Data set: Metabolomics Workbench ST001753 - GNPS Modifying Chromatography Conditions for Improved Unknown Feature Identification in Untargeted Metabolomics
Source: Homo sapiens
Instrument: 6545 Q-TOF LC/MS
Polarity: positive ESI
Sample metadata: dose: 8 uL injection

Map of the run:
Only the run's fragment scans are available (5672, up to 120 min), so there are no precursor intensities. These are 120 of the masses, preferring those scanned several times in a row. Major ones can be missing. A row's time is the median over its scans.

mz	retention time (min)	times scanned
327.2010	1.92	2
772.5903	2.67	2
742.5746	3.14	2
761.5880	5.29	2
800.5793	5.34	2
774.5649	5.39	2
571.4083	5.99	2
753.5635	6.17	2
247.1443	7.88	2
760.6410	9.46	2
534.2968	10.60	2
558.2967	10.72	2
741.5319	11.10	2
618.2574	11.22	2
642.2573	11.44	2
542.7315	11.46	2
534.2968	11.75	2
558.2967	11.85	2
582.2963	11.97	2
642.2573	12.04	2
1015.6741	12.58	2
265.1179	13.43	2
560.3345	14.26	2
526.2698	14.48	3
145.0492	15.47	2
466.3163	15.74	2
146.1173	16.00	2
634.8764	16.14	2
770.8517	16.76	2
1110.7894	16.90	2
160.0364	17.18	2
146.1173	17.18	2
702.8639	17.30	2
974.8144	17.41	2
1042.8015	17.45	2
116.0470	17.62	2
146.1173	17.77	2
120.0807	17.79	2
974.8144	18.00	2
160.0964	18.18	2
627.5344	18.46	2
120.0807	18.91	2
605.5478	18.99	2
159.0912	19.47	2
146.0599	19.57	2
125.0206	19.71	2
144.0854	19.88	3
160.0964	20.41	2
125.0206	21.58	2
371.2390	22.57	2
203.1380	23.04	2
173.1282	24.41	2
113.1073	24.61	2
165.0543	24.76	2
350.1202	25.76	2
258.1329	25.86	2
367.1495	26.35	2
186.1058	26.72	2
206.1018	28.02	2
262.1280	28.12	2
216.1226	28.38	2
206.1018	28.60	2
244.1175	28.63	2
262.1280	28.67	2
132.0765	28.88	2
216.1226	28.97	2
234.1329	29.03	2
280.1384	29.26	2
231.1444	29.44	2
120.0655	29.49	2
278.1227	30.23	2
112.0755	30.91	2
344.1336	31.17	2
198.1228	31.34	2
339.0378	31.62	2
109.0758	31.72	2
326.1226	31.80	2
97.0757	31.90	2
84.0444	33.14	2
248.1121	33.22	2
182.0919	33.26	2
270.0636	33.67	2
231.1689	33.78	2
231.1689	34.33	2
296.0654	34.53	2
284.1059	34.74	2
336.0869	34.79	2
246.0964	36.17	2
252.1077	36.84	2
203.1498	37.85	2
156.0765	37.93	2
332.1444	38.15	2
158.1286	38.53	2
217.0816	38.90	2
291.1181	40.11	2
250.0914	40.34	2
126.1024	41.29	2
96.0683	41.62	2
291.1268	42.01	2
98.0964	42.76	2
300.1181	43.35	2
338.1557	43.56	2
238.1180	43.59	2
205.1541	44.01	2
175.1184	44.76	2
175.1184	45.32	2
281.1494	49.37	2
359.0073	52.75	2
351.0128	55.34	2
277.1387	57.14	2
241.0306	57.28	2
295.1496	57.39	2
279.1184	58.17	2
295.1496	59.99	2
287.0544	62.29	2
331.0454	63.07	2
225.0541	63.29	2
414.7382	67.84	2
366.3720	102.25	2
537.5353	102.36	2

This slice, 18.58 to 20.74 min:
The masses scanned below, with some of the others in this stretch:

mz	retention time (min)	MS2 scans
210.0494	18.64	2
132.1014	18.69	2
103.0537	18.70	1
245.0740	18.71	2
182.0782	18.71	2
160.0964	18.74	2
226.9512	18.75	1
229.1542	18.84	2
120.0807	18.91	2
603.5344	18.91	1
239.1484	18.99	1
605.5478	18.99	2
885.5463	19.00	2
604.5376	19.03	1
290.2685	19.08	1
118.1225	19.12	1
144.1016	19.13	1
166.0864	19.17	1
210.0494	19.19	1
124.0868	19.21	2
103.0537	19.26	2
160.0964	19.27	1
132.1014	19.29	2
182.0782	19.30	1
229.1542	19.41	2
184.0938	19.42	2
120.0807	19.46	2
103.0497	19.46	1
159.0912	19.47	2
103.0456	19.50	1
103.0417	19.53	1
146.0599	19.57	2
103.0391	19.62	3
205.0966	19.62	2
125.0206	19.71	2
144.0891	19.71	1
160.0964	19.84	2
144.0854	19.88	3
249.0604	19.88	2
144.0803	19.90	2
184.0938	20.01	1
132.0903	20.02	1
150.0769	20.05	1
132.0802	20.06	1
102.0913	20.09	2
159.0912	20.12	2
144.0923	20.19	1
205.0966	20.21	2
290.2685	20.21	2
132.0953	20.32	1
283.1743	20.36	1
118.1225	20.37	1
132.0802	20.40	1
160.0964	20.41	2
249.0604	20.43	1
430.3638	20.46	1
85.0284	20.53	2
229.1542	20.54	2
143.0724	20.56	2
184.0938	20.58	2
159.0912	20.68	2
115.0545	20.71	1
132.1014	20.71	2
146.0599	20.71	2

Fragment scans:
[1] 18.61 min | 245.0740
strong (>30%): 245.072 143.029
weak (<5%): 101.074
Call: Ion formula probably C7H14N2NaO6+. This scan alone may not settle the call. Estimated probability 0.81.

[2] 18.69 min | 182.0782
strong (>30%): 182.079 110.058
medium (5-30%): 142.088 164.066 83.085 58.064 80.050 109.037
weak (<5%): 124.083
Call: [M+Na]+ of C7H13NO3; best candidate, uncertain: Betonicine, C[N+]1(C)CC(O)CC1C(=O)[O-]. Another ion of the same compound would help confirm this. Estimated probability 0.64.
Peak assignments: 58.064 C3H8N+ loss of C4H5NaO3; 83.085 C6H11+ loss of CH2NNaO3; 110.058 C4H9NNaO+ loss of C3H4O2; 182.079 C7H13NNaO3+ precursor

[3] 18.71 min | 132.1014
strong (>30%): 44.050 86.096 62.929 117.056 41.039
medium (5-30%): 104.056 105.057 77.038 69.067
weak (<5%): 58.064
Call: Likely Leucine, CC(C)CC(N)C(=O)O or a close isomer (C6H13NO2, [M+H]+). Estimated probability 0.75.
Peak assignments: 41.039 C3H5+ loss of C3H9NO2; 44.050 C2H6N+ loss of C4H8O2; 86.096 C5H12N+ loss of CH2O2

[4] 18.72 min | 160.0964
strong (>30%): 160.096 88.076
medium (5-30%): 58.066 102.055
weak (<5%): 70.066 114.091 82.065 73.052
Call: Elutes with scan 2, and the two masses fit one molecule, C7H13NO3, as [M+Na]+ there and [M+H]+ here. [M+H]+ of C7H13NO3; best candidate, uncertain: Betonicine, C[N+]1(C)CC(O)CC1C(=O)[O-]. Estimated probability 0.69.
Peak assignments: 58.066 C3H8N+ loss of C4H6O3; 82.065 C5H8N+ loss of C2H6O3; 88.076 C4H10NO+ loss of C3H4O2; 102.055 C4H8NO2+ loss of C3H6O; 114.091 C6H12NO+ loss of CH2O2; 160.096 C7H14NO3+ precursor
Ranked candidates for C7H13NO3 [M+H]+: Betonicine, C[N+]1(C)CC(O)CC1C(=O)[O-] (0.69); none of these (0.31)

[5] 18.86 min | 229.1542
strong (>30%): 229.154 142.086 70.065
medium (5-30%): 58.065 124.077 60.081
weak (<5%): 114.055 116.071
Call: Likely Tmap, CC(C(=O)N1CCCC1C(=O)[O-])[N+](C)(C)C (C11H21N2O3, [M]+). Estimated probability 0.70. Class: Carboxylic acids and derivatives.
Peak assignments: 58.065 C3H8N+ loss of C8H13NO3; 60.081 C3H10N+ protonated trimethylamine; 70.065 C4H8N+ pyrrolinium (proline/pyrrolidine immonium); 114.055 C5H8NO2+ loss of C6H13NO; 116.071 C5H10NO2+ loss of C6H11NO; 142.086 C7H12NO2+ loss of C4H9NO; 229.154 C11H21N2O3+ precursor
Ranked candidates for C11H20N2O3 [M]+: Tmap, CC(C(=O)N1CCCC1C(=O)[O-])[N+](C)(C)C (0.70); none of these (0.30)

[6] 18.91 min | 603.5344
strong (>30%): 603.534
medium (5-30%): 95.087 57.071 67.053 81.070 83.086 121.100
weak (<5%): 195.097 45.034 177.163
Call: Ion formula probably C39H71O4+.

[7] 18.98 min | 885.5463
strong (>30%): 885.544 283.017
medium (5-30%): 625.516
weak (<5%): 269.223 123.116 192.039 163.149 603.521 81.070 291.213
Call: C45H83NaO13P+; most likely C45H83O13P as [M+Na]+. No structure assigned. Estimated probability 0.81. Class: Glycerophospholipids.
Peak assignments: 81.070 C6H9+; 123.116 C9H15+; 163.149 C12H19+; 283.017 C6H13NaO9P+; 885.544 C45H83NaO13P+ precursor

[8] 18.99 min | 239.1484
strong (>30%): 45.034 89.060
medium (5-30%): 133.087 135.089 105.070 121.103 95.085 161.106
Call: Likely pentaethylene glycol, OCCOCCOCCOCCOCCO or a close isomer (C10H22O6, [M+H]+). Estimated probability 0.79.
Peak assignments: 45.034 C2H5O+ loss of C8H18O5; 89.060 C4H9O2+ loss of C6H14O4; 95.085 C7H11+; 105.070 C8H9+
Ranked candidates for C10H22O6 [M+H]+: pentaethylene glycol, OCCOCCOCCOCCOCCO (0.38); none of these (0.62)

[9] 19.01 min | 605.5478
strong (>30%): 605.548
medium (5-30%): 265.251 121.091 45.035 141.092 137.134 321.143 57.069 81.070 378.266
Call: Small ions: 141.092 C8H13O2+, 81.070 C6H9+, 57.069 C4H9+.

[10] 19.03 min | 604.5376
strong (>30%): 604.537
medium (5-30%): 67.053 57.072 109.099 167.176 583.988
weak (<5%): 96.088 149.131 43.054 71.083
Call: Ion formula probably C39H71O4+. The selected precursor is its M+1 isotope peak.

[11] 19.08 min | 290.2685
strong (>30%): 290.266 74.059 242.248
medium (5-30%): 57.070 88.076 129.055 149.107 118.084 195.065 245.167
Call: Formula candidates: C16H36NO3+ 0.84. Top candidate: [M+H]+ of C16H35NO3. Under C16H36NO3+: assigned ions: 242.248 C15H32NO+, 88.076 C4H10NO+, 74.059 C3H8NO+, 57.070 C4H9+.

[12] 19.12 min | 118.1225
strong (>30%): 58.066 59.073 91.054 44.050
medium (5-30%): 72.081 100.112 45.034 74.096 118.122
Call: Likely N,N-Diethylethanolamine, CCN(CC)CCO (C6H15NO, [M+H]+). Estimated probability 0.80.
Peak assignments: 44.050 C2H6N+ loss of C4H10O; 45.034 C2H5O+ loss of C4H11N; 58.066 C3H8N+ loss of C3H8O; 72.081 C4H10N+ loss of C2H6O; 74.096 C4H12N+ loss of C2H4O; 100.112 C6H14N+ loss of H2O; 118.122 C6H16NO+ precursor
Ranked candidates for C6H15NO [M+H]+: N,N-Diethylethanolamine, CCN(CC)CCO (0.80); none of these (0.20)

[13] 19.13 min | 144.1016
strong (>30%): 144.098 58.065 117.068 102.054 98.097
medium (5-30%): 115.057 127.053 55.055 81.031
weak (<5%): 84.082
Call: Losses from the precursor: C3H6 to 102.054, CH2O2 to 98.097. Small ions: 98.097 C6H12N+, 58.065 C3H8N+.

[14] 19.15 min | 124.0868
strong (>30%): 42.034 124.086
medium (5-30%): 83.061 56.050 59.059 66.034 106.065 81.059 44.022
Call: C6H10N3+; most likely C6H9N3 as [M+H]+. No structure assigned. Estimated probability 0.82.
Peak assignments: 42.034 C2H4N+ loss of C4H6N2; 56.050 C3H6N+ loss of C3H4N2; 59.059 C2H7N2+ loss of C4H3N; 66.034 C4H4N+ loss of C2H6N2; 83.061 C4H7N2+ loss of C2H3N; 124.086 C6H10N3+ precursor
Ranked candidates for C6H9N3 [M+H]+: 2,4,6-trimethyl-1,3,5-triazine, Cc1nc(C)nc(C)n1 (0.15); none of these (0.85)

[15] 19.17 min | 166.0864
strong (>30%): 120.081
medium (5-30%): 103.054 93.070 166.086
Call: Best structure, with high confidence: Phenylalanine, NC(Cc1ccccc1)C(=O)O (C9H11NO2, [M+H]+). Estimated probability 0.94.
Peak assignments: 93.070 C7H9+ from *Cc1ccccc1; 103.054 C8H7+ loss of CH5NO2; 120.081 C8H10N+ phenylalanine immonium; 166.086 C9H12NO2+ precursor
Ranked candidates for C9H11NO2 [M+H]+: Phenylalanine, NC(Cc1ccccc1)C(=O)O (0.94); none of these (0.06)

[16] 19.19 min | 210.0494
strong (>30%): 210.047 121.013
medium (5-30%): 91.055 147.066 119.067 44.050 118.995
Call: Appears at about the same time as scan 15, and the two masses fit one molecule, C9H11NO2, as [M+H]+ there and [M+2Na-H]+ here. Without that clue: Small ions: 44.050 C2H6N+.

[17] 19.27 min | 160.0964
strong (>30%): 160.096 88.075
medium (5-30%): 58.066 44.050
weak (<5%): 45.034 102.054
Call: [M+H]+ of C7H13NO3; best candidate, uncertain: Betonicine, C[N+]1(C)CC(O)CC1C(=O)[O-]. Estimated probability 0.68.
Peak assignments: 44.050 C2H6N+ loss of C5H8O3; 45.034 C2H5O+ loss of C5H9NO2; 58.066 C3H8N+ loss of C4H6O3; 88.075 C4H10NO+ loss of C3H4O2; 102.054 C4H8NO2+ loss of C3H6O; 160.096 C7H14NO3+ precursor
Ranked candidates for C7H13NO3 [M+H]+: Betonicine, C[N+]1(C)CC(O)CC1C(=O)[O-] (0.68); none of these (0.32)

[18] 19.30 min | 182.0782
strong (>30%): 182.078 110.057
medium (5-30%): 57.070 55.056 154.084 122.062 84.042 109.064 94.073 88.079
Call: Comes out with scan 17, and together they fit one molecule, C7H13NO3, as [M+H]+ there and [M+Na]+ here. The ion is then C7H13NNaO3+.
Peak assignments: 57.070 C4H9+ loss of C3H4NNaO3; 84.042 C2H7NNaO+ loss of C5H6O2; 109.064 C7H9O+; 110.057 C4H9NNaO+ loss of C3H4O2; 154.084 C6H13NNaO2+ loss of CO; 182.078 C7H13NNaO3+ precursor

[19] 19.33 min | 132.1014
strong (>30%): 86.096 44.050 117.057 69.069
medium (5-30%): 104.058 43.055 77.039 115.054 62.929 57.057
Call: Likely Leucine, CC(C)CC(N)C(=O)O or a close isomer (C6H13NO2, [M+H]+). Estimated probability 0.77.
Peak assignments: 43.055 C3H7+ loss of C3H7NO2; 44.050 C2H6N+ loss of C4H8O2; 69.069 C5H9+ loss of CH5NO2; 86.096 C5H12N+ loss of CH2O2

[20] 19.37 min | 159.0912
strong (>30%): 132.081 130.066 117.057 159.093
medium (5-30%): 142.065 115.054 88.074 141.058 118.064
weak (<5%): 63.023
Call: C10H11N2+; most likely C10H10N2 as [M+H]+. No structure assigned. Estimated probability 0.79.
Peak assignments: 63.023 C5H3+ loss of C5H8N2; 115.054 C9H7+ loss of CH4N2; 117.057 C8H7N+•; 130.066 C9H8N+ loss of CH3N; 132.081 C9H10N+ loss of HCN; 142.065 C10H8N+ loss of NH3; 159.093 C10H11N2+ precursor
Ranked candidates for C10H10N2 [M+H]+: 1,2,3,4-tetrahydropyrrolo[2,3-b]indole, c1ccc2c3c([nH]c2c1)NCC3 (0.15); none of these (0.85)

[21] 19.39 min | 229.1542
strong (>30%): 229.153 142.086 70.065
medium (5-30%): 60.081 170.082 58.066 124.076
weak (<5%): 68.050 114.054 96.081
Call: [M]+ of C11H21N2O3; best candidate, uncertain: Tmap, CC(C(=O)N1CCCC1C(=O)[O-])[N+](C)(C)C. Estimated probability 0.70.
Peak assignments: 58.066 C3H8N+ loss of C8H13NO3; 60.081 C3H10N+ loss of C8H11NO3; 68.050 C4H6N+ loss of C7H15NO3; 70.065 C4H8N+ loss of C7H13NO3; 96.081 C6H10N+ loss of C5H11NO3; 114.054 C5H8NO2+ loss of C6H13NO; 124.076 C7H10NO+ loss of C4H11NO2; 142.086 C7H12NO2+ loss of C4H9NO; 170.082 C8H12NO3+ loss of C3H9N; 229.153 C11H21N2O3+ precursor
Ranked candidates for C11H20N2O3 [M]+: Tmap, CC(C(=O)N1CCCC1C(=O)[O-])[N+](C)(C)C (0.70); none of these (0.30)

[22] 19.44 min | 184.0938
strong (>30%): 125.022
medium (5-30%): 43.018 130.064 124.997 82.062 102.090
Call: C7H15NNaO3+; most likely C7H15NO3 as [M+Na]+. No structure assigned. Another ion of the same compound would help confirm this. Estimated probability 0.76.
Peak assignments: 43.018 C2H3O+ loss of C5H12NNaO2; 82.062 C3H9NNa+ loss of C4H6O3; 125.022 C4H6NaO3+ loss of C3H9N

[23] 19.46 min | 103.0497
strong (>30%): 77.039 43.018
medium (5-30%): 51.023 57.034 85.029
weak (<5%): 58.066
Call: Small ions: 57.034 C3H5O+, 51.023 C4H3+, 43.018 C2H3O+.

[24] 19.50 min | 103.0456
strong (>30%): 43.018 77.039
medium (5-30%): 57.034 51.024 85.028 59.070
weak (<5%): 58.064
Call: Not annotated.

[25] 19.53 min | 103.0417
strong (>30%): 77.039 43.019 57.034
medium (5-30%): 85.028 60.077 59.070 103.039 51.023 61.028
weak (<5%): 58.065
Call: Small ions: 57.034 C3H5O+, 43.019 C2H3O+.

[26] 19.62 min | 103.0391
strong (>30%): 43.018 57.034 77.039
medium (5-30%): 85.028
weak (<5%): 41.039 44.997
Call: [M+H]+ of C4H6O3; best candidate, uncertain: Acetoacetic acid, CC(=O)CC(=O)O. Estimated probability 0.60.
Peak assignments: 41.039 C3H5+ loss of CH2O3; 43.018 C2H3O+ loss of C2H4O2; 44.997 CHO2+ loss of C3H6O; 57.034 C3H5O+ loss of CH2O2; 85.028 C4H5O2+ loss of H2O
Ranked candidates for C4H6O3 [M+H]+: Acetoacetic acid, CC(=O)CC(=O)O (0.60); none of these (0.40)

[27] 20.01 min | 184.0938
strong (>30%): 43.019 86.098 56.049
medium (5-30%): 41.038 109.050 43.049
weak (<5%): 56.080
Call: Composition C7H15NNaO3+; not identified further. Another ion of the same compound would help confirm this.

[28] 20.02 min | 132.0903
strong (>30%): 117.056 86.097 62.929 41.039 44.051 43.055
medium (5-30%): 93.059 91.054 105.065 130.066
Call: Small ions: 86.097 C5H12N+. Commonly read as 86.097 (leucine or isoleucine immonium), though other structures fit.

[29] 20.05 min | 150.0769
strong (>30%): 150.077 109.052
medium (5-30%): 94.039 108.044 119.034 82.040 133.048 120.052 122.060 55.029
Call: Composition C6H8N5+; not identified further. Estimated probability 1.00. Class: Imidazopyrimidines.
Peak assignments: 55.029 C2H3N2+ loss of C4H5N3; 82.040 C3H4N3+ loss of C3H4N2; 94.039 C4H4N3+ loss of C2H4N2; 108.044 C4H4N4+•; 109.052 C4H5N4+ loss of C2H3N; 119.034 C5H3N4+ loss of CH5N; 150.077 C6H8N5+ precursor

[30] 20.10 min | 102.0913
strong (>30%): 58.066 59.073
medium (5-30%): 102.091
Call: Likely Glycine betaine aldehyde, C[N+](C)(C)CC=O or a close isomer (C5H12NO, [M]+). Estimated probability 0.84.
Peak assignments: 58.066 C3H8N+ loss of C2H4O; 102.091 C5H12NO+ precursor
Ranked candidates for C5H12NO [M]+: Glycine betaine aldehyde, C[N+](C)(C)CC=O (0.47); none of these (0.53)

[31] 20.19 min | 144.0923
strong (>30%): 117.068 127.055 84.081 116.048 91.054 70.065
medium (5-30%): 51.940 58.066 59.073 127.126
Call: Small ions: 91.054 C7H7+. Commonly read as 91.054 (benzyl or tropylium), though other structures fit.

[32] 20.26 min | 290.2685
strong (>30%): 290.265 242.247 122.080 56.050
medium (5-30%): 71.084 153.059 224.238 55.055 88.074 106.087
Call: Small ions: 106.087 C4H12NO2+, 56.050 C3H6N+, 55.055 C4H7+.

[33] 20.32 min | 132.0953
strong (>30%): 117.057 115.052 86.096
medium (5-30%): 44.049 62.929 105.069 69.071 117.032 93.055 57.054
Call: Not annotated.

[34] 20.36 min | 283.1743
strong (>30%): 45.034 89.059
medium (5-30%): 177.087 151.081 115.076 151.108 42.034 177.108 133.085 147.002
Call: Formula candidates: C12H27O7+ 0.58. Top candidate: [M+H]+ of C12H26O7. Under C12H27O7+: peaks explained: 115.076 C6H11O2+, 89.059 C4H9O2+, 45.034 C2H5O+.

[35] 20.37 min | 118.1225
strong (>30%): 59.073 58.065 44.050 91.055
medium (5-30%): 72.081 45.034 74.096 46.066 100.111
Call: Likely N,N-Diethylethanolamine, CCN(CC)CCO (C6H15NO, [M+H]+). Estimated probability 0.79. Class: Organonitrogen compounds.
Peak assignments: 44.050 C2H6N+ loss of C4H10O; 45.034 C2H5O+ loss of C4H11N; 46.066 C2H8N+ loss of C4H8O; 58.065 C3H8N+ loss of C3H8O; 72.081 C4H10N+ loss of C2H6O; 74.096 C4H12N+ loss of C2H4O
Ranked candidates for C6H15NO [M+H]+: N,N-Diethylethanolamine, CCN(CC)CCO (0.79); none of these (0.21)

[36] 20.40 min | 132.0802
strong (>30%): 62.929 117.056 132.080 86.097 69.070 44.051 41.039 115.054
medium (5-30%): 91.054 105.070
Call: Composition C9H10N+; not identified further.

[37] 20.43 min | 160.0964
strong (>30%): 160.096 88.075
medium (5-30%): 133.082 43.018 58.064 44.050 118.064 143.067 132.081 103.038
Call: C7H14NO3+; most likely C7H13NO3 as [M+H]+. No structure assigned. This scan alone may not settle the call. Estimated probability 0.86.
Peak assignments: 43.018 C2H3O+ loss of C5H11NO2; 44.050 C2H6N+ loss of C5H8O3; 88.075 C4H10NO+ loss of C3H4O2; 160.096 C7H14NO3+ precursor

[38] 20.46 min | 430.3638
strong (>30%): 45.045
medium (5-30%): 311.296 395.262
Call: Formula candidates: C23H48N3O4+ 0.38.

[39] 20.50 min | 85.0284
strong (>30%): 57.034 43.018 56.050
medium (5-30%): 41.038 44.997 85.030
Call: Composition C4H5O2+; not identified further. This scan alone may not settle the call. Estimated probability 0.93.
Peak assignments: 41.038 C3H5+ loss of CO2; 43.018 C2H3O+ loss of C2H2O; 44.997 CHO2+ loss of C3H4; 57.034 C3H5O+ loss of CO

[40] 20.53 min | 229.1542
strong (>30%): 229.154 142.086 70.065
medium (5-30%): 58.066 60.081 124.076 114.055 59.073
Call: Likely Tmap, CC(C(=O)N1CCCC1C(=O)[O-])[N+](C)(C)C (C11H21N2O3, [M]+). Estimated probability 0.70.
Peak assignments: 58.066 C3H8N+ loss of C8H13NO3; 60.081 C3H10N+ protonated trimethylamine; 70.065 C4H8N+ pyrrolinium (proline/pyrrolidine immonium); 114.055 C5H8NO2+ loss of C6H13NO; 124.076 C7H10NO+ loss of C4H11NO2; 142.086 C7H12NO2+ loss of C4H9NO; 229.154 C11H21N2O3+ precursor
Ranked candidates for C11H20N2O3 [M]+: Tmap, CC(C(=O)N1CCCC1C(=O)[O-])[N+](C)(C)C (0.70); none of these (0.30)

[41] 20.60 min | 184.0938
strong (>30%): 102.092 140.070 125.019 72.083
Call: C7H15NNaO3+; most likely C7H15NO3 as [M+Na]+. No structure assigned.

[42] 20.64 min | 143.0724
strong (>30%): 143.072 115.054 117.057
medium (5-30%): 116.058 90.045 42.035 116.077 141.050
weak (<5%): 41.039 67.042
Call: Small ions: 115.054 C9H7+, 41.039 C3H5+.

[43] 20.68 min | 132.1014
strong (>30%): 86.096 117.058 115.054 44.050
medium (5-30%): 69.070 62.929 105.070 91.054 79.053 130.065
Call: Likely Leucine, CC(C)CC(N)C(=O)O or a close isomer (C6H13NO2, [M+H]+).

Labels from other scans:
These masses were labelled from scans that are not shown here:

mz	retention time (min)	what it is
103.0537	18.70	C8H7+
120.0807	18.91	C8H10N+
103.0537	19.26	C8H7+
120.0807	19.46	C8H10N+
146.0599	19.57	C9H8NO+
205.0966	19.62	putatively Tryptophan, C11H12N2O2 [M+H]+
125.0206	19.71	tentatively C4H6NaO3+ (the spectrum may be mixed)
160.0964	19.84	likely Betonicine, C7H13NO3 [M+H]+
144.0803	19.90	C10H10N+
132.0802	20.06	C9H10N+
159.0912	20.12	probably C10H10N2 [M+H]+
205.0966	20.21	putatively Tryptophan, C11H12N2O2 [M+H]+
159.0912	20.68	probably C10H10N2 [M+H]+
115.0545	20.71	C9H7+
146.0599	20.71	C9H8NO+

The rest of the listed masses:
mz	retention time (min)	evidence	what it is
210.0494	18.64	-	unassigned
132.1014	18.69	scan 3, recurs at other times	likely Leucine or an isomer, C6H13NO2 [M+H]+ (perhaps background, or a peak's tail)
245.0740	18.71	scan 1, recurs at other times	tentatively C7H14N2NaO6+ (perhaps background, or a peak's tail)
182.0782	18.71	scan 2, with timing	probably [M+Na]+ of the molecule that gives 160.0964 (tentatively Betonicine)
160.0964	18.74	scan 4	tentatively Betonicine, C7H13NO3 [M+H]+
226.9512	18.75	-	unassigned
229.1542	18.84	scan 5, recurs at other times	likely Tmap, C11H21N2O3 [M]+ (perhaps background, or a peak's tail)
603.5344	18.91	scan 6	tentatively C39H71O4+
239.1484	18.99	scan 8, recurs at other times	likely pentaethylene glycol or an isomer, C10H22O6 [M+H]+, usually a lab contaminant (perhaps background, or a peak's tail)
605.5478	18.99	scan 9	unassigned
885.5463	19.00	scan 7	probably C45H83O13P [M+Na]+
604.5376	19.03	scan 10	perhaps an isotope peak of C39H71O4+
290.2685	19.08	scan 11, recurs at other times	unassigned (perhaps background, or a peak's tail)
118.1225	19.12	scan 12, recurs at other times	likely N,N-Diethylethanolamine, C6H15NO [M+H]+, usually a lab contaminant (perhaps background, or a peak's tail)
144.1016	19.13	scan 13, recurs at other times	unassigned (perhaps background, or a peak's tail)
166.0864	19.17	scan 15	Phenylalanine, C9H11NO2 [M+H]+
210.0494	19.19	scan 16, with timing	probably [M+2Na-H]+ of the molecule that gives 166.0864 (Phenylalanine)
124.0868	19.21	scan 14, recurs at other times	probably C6H9N3 [M+H]+ (perhaps background, or a peak's tail)
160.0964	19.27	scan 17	tentatively Betonicine, C7H13NO3 [M+H]+
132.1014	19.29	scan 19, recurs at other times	likely Leucine or an isomer, C6H13NO2 [M+H]+ (perhaps background, or a peak's tail)
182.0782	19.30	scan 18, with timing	probably [M+Na]+ of the molecule that gives 160.0964 (tentatively Betonicine)
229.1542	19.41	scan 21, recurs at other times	tentatively Tmap, C11H21N2O3 [M]+ (perhaps background, or a peak's tail)
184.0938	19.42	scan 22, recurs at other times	probably C7H15NO3 [M+Na]+ (perhaps background, or a peak's tail)
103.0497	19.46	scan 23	unassigned
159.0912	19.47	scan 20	probably C10H10N2 [M+H]+
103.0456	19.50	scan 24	unassigned
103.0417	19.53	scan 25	unassigned
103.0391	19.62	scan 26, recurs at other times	tentatively Acetoacetic acid, C4H6O3 [M+H]+ (perhaps background, or a peak's tail)
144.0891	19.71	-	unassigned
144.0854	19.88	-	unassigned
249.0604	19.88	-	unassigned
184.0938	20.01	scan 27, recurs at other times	probably C7H15NNaO3+ (perhaps background, or a peak's tail)
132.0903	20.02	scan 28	unassigned
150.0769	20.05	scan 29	C6H8N5+
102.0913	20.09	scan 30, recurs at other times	likely Glycine betaine aldehyde or an isomer, C5H12NO [M]+ (perhaps background, or a peak's tail)
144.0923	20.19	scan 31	unassigned
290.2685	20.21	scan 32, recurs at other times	unassigned (perhaps background, or a peak's tail)
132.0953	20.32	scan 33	unassigned
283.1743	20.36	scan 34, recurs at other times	unassigned (perhaps background, or a peak's tail)
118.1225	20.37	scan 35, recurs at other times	likely N,N-Diethylethanolamine, C6H15NO [M+H]+, usually a lab contaminant (perhaps background, or a peak's tail)
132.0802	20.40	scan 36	probably C9H10N+
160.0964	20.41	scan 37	probably C7H13NO3 [M+H]+
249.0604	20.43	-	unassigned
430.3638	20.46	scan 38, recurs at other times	unassigned (perhaps background, or a peak's tail)
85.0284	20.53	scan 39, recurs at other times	probably C4H5O2+ (perhaps background, or a peak's tail)
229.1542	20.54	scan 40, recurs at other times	likely Tmap, C11H21N2O3 [M]+ (perhaps background, or a peak's tail)
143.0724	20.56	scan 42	unassigned
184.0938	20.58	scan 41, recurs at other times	probably C7H15NO3 [M+Na]+ (perhaps background, or a peak's tail)
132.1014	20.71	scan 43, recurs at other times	likely Leucine or an isomer, C6H13NO2 [M+H]+ (perhaps background, or a peak's tail)

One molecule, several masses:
- At 18.74 min, 2 masses probably come from one molecule, tentatively Betonicine (C7H13NO3): 160.0964 [M+H]+ and 182.0782 [M+Na]+.
- At 19.17 min, 2 masses probably come from one molecule, Phenylalanine (C9H11NO2): 166.0864 [M+H]+ and 210.0494 [M+2Na-H]+.
- At 19.27 min, 2 masses probably come from one molecule, tentatively Betonicine (C7H13NO3): 160.0964 [M+H]+ and 182.0782 [M+Na]+.